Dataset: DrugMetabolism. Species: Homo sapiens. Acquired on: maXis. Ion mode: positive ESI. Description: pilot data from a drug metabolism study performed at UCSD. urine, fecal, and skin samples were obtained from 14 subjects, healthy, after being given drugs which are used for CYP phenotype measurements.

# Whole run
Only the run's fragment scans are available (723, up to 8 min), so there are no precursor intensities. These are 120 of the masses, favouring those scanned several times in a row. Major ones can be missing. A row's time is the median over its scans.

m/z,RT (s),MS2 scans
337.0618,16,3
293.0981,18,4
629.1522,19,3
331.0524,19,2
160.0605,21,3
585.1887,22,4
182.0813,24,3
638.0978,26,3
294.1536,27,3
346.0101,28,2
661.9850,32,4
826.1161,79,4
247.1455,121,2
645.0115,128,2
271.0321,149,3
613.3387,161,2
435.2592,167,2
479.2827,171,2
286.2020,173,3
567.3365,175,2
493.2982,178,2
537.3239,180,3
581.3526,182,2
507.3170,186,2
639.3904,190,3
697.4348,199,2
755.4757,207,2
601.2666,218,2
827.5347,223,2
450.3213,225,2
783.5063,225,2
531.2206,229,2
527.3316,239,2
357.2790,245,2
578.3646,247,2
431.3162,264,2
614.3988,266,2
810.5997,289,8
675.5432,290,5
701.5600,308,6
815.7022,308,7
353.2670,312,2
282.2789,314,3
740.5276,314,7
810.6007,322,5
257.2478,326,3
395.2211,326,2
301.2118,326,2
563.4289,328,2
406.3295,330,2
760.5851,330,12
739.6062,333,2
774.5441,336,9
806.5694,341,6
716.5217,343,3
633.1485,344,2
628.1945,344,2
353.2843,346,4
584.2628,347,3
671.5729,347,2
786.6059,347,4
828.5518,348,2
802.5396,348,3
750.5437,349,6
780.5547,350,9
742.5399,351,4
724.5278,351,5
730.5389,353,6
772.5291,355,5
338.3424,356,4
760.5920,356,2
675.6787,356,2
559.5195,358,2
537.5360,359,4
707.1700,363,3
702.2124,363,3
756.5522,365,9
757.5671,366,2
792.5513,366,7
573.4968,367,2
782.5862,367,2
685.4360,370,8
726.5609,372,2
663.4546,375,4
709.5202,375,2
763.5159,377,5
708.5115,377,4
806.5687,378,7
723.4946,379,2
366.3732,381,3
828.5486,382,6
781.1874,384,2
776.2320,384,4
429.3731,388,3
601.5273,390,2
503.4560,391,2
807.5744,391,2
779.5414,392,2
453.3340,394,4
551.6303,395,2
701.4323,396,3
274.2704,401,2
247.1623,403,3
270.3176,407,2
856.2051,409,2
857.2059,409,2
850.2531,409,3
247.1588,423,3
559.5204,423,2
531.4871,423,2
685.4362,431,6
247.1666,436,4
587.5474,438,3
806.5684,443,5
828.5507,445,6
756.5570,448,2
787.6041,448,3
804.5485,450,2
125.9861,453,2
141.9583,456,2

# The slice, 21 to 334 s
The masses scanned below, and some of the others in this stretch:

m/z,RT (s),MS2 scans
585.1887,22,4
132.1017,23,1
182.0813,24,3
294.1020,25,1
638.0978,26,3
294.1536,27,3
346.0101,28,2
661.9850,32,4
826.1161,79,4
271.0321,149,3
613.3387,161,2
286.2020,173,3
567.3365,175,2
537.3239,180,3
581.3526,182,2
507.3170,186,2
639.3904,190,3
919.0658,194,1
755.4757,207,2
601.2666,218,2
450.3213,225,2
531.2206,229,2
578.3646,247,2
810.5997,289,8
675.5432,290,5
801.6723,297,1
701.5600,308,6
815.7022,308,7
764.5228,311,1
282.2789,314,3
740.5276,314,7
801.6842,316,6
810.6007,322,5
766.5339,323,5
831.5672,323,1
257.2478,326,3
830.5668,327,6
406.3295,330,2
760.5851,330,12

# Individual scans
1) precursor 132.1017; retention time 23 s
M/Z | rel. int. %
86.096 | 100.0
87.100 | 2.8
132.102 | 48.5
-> Likely formula C6H13NO2 ([M+H]+, ion C6H14NO2+). Confidence 0.90.
Assigned peaks:
- 86.096 C5H12N+
- 132.102 precursor
Ranked candidates for C6H13NO2 [M+H]+:
- Leucine, CC(C)CC(N)C(=O)O (15%)
- none of these (85%)

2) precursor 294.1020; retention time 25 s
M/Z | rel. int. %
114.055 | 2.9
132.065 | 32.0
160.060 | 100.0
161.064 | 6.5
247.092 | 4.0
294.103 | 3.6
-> Likely EDTA, O=C(O)CN(CCN(CC(=O)O)CC(=O)O)CC(=O)O (C10H16N2O8, [M+H]+). The selected precursor is its M+1 isotope peak. Confidence 0.87.

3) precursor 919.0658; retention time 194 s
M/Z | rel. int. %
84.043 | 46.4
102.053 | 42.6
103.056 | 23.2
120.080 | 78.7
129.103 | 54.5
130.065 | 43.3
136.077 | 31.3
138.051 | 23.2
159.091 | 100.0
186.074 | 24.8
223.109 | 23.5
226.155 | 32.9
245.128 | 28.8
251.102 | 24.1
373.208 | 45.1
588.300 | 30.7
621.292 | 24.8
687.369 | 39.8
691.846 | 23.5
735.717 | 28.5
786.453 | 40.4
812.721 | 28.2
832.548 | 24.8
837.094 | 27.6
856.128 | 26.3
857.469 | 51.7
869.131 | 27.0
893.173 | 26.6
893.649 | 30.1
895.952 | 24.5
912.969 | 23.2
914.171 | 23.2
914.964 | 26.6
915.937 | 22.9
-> Fragments with one fitting formula: 130.065 C9H8N+, 102.053 C4H8NO2+. Possible markers: 130.065 (indole methylene). Formula: undetermined. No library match.

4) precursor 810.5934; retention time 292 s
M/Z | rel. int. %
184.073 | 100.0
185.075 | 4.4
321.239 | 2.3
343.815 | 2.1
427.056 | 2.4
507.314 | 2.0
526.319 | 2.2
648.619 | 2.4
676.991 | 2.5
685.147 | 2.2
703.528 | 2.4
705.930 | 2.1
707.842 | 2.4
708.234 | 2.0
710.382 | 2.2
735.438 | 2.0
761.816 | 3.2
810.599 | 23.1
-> Probably PC 38:4, C46H84NO8P, as [M+H]+. Confidence 0.75.
Assigned peaks:
- 184.073 C5H15NO4P+
- 810.599 precursor

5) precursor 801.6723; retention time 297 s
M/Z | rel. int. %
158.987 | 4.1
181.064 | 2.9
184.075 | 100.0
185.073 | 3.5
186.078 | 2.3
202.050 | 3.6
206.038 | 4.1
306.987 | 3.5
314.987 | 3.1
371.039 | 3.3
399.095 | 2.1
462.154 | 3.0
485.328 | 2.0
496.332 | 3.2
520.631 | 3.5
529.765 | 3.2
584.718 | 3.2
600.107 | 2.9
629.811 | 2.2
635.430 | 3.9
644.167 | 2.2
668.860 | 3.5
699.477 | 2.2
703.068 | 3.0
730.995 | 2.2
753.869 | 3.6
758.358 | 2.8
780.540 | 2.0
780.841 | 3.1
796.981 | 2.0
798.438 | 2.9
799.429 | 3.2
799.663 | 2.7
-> Probably SM 41:2;O2, C46H91N2O6P, as [M+H]+. The selected precursor is its M+2 isotope peak. Confidence 0.73.

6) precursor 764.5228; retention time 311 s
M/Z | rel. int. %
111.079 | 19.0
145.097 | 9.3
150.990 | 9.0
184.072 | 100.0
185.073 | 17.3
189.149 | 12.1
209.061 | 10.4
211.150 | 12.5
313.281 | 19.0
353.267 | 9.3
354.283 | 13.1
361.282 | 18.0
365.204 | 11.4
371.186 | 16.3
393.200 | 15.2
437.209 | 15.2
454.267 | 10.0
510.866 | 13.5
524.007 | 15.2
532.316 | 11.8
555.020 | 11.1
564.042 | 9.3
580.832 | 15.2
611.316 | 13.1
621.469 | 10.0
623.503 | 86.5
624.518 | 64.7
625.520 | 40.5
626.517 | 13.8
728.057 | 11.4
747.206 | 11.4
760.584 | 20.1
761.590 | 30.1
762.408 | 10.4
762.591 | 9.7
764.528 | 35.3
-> Best ion formula, uncertain: C43H75NO8P+. Confidence 0.82.
Assigned peaks:
- 111.079 C7H11O+
- 184.072 C5H15NO4P+
- 189.149 C10H21O3+
- 353.267 C21H37O4+
- 361.282 C20H42O3P+
- 371.186 C22H27O5+
- 437.209 C23H34O6P+
- 454.267 C24H41NO5P+
- 532.316 C30H47NO5P+
- 623.503 C41H67O4+
- 625.520 C41H69O4+

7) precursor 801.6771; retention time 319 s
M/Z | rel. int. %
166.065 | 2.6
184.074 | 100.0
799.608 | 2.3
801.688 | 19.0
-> Likely formula C46H93N2O6P ([M+H]+, ion C46H94N2O6P+). Confidence 0.75.

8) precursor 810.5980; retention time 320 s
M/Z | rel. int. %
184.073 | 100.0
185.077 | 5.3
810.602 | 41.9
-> Likely formula C46H84NO8P ([M+H]+, ion C46H85NO8P+). Confidence 0.95.

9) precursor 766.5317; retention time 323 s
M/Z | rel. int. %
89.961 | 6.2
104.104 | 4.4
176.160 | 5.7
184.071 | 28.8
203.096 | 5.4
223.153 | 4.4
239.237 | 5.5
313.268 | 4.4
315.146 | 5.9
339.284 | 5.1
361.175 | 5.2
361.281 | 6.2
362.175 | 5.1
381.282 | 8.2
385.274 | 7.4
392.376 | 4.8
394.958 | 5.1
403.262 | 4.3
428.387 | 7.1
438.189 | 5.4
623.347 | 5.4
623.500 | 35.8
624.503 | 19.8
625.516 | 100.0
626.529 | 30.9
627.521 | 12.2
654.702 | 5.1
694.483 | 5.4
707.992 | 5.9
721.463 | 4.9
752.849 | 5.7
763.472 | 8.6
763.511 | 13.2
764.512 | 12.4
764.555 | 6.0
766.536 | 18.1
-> Best ion formula, uncertain: C43H77NO8P+. Confidence 0.74.
Assigned peaks:
- 184.071 C5H15NO4P+
- 223.153 C10H23O5+
- 239.237 C16H31O+
- 339.284 C21H39O3+
- 362.175 C23H24NO3+
- 385.274 C25H37O3+
- 428.387 C29H50NO+
- 624.503 C37H71NO4P+
- 625.516 C41H69O4+
- 694.483 C39H69NO7P+
- 766.536 precursor

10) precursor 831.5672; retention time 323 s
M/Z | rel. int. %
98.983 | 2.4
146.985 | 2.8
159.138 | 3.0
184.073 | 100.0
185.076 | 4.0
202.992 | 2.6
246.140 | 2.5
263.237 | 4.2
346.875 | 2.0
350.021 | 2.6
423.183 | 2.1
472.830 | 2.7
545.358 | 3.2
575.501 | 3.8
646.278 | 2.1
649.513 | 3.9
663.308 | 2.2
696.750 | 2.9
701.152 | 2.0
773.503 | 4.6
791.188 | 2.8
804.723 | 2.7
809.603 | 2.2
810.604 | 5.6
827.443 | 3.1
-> Best ion formula, uncertain: C48H81NO8P+. The selected precursor is its M+1 isotope peak. Confidence 0.59.

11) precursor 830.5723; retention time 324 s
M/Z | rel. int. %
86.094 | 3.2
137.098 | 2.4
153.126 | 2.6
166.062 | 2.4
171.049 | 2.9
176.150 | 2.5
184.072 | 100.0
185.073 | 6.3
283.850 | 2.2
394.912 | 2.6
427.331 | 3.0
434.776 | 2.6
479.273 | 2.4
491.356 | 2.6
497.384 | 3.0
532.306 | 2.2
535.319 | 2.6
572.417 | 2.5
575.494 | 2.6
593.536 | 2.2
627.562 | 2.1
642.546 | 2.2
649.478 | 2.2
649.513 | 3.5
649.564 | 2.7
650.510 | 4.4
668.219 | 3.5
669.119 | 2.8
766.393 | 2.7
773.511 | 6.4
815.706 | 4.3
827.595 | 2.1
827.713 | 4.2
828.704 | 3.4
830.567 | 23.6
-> phosphatidylcholine; PC 40:8; C48H80NO8P; [M+H]+.
Assigned peaks:
- 184.072 C5H15NO4P+
- 773.511 C45H74O8P+
- 830.567 precursor

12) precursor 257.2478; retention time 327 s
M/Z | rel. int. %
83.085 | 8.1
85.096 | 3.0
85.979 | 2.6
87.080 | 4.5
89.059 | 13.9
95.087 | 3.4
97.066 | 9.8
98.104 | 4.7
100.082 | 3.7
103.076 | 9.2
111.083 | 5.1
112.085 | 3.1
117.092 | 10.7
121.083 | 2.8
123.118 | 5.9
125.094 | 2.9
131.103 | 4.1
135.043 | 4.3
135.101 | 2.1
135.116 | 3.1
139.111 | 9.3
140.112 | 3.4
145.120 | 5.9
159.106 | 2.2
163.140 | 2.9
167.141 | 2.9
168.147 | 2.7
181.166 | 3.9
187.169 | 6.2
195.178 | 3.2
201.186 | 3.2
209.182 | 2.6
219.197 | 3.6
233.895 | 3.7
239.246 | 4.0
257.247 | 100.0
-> Composition C16H33O2+; not identified further. Confidence 0.99.
Assigned peaks:
- 83.085 C6H11+
- 87.080 C5H11O+
- 95.087 C7H11+
- 97.066 C6H9O+
- 103.076 C5H11O2+
- 117.092 C6H13O2+
- 123.118 C9H15+
- 125.094 C8H13O+
- 135.116 C10H15+
- 139.111 C9H15O+
- 145.120 C8H17O2+
- 187.169 C11H23O2+
- 257.247 precursor
Ranked candidates for C16H32O2 [M+H]+:
- Methyl pentadecanoate, CCCCCCCCCCCCCCC(=O)OC (47%)
- Tetradecyl acetate, CCCCCCCCCCCCCCOC(C)=O (3%)
- Palmitic acid, CCCCCCCCCCCCCCCC(=O)O (3%)
- none of these (47%)

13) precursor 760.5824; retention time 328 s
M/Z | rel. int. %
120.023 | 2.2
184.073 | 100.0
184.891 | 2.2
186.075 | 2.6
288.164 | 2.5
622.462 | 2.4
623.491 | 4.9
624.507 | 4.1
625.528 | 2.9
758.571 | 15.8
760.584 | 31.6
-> PC 34:1, C42H82NO8P, [M+H]+; phosphatidylcholine by its class-specific fragments.
Assigned peaks:
- 624.507 C37H71NO4P+
- 760.584 precursor

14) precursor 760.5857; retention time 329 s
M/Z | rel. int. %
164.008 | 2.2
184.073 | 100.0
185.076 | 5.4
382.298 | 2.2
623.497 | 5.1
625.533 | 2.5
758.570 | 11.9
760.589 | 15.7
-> phosphatidylcholine; PC 34:1; C42H82NO8P; [M+H]+.

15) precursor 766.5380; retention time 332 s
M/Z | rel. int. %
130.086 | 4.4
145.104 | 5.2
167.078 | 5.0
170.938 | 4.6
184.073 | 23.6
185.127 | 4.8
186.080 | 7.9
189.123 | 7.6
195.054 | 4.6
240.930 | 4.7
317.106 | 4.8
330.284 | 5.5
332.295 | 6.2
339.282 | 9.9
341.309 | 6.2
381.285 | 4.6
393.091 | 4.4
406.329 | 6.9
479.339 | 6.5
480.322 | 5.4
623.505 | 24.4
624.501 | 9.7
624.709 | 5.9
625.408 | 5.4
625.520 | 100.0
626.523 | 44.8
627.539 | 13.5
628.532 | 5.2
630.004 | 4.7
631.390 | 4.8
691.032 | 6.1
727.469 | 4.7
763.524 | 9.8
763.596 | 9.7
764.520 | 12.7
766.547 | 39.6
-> Composition C43H77NO8P+; not identified further. Confidence 0.98. Likely class: Glycerophospholipids.
Assigned peaks:
- 130.086 C6H12NO2+
- 184.073 C5H15NO4P+
- 332.295 C22H38NO+
- 406.329 C25H44NO3+
- 480.322 C27H47NO4P+
- 625.520 C41H69O4+

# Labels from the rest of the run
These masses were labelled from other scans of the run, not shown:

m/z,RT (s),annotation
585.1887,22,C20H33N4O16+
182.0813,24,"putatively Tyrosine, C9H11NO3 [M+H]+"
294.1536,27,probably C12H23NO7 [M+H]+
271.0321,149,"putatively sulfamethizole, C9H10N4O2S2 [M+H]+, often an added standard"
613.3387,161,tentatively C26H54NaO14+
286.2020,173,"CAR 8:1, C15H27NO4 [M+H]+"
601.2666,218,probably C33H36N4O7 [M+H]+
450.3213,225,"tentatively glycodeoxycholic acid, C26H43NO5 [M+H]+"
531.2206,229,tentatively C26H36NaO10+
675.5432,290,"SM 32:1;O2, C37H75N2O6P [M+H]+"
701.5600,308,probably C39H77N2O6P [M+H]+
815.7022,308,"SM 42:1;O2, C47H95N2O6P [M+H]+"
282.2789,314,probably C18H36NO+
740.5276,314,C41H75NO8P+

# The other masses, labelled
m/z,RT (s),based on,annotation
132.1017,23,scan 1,probably C6H13NO2 [M+H]+
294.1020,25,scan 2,perhaps an isotope peak of C10H17N2O8+
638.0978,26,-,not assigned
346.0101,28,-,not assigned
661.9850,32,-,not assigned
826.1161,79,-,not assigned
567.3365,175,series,"likely an ethoxylated polymer, one of a series 44.026 Da apart in neutral mass"
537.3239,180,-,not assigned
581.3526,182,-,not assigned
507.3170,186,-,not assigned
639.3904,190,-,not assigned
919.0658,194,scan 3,not assigned
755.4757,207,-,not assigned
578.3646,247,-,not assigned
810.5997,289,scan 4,"likely PC 38:4, C46H84NO8P [M+H]+"
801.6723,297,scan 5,perhaps an isotope peak of C46H92N2O6P+
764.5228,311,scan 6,tentatively C43H75NO8P+
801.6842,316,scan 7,probably C46H93N2O6P [M+H]+
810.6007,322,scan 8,probably C46H84NO8P [M+H]+
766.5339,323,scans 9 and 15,tentatively C43H77NO8P+
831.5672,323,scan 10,perhaps an isotope peak of C48H81NO8P+
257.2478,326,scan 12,C16H33O2+
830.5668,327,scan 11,"PC 40:8, C48H80NO8P [M+H]+"
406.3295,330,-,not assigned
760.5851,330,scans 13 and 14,"PC 34:1, C42H82NO8P [M+H]+"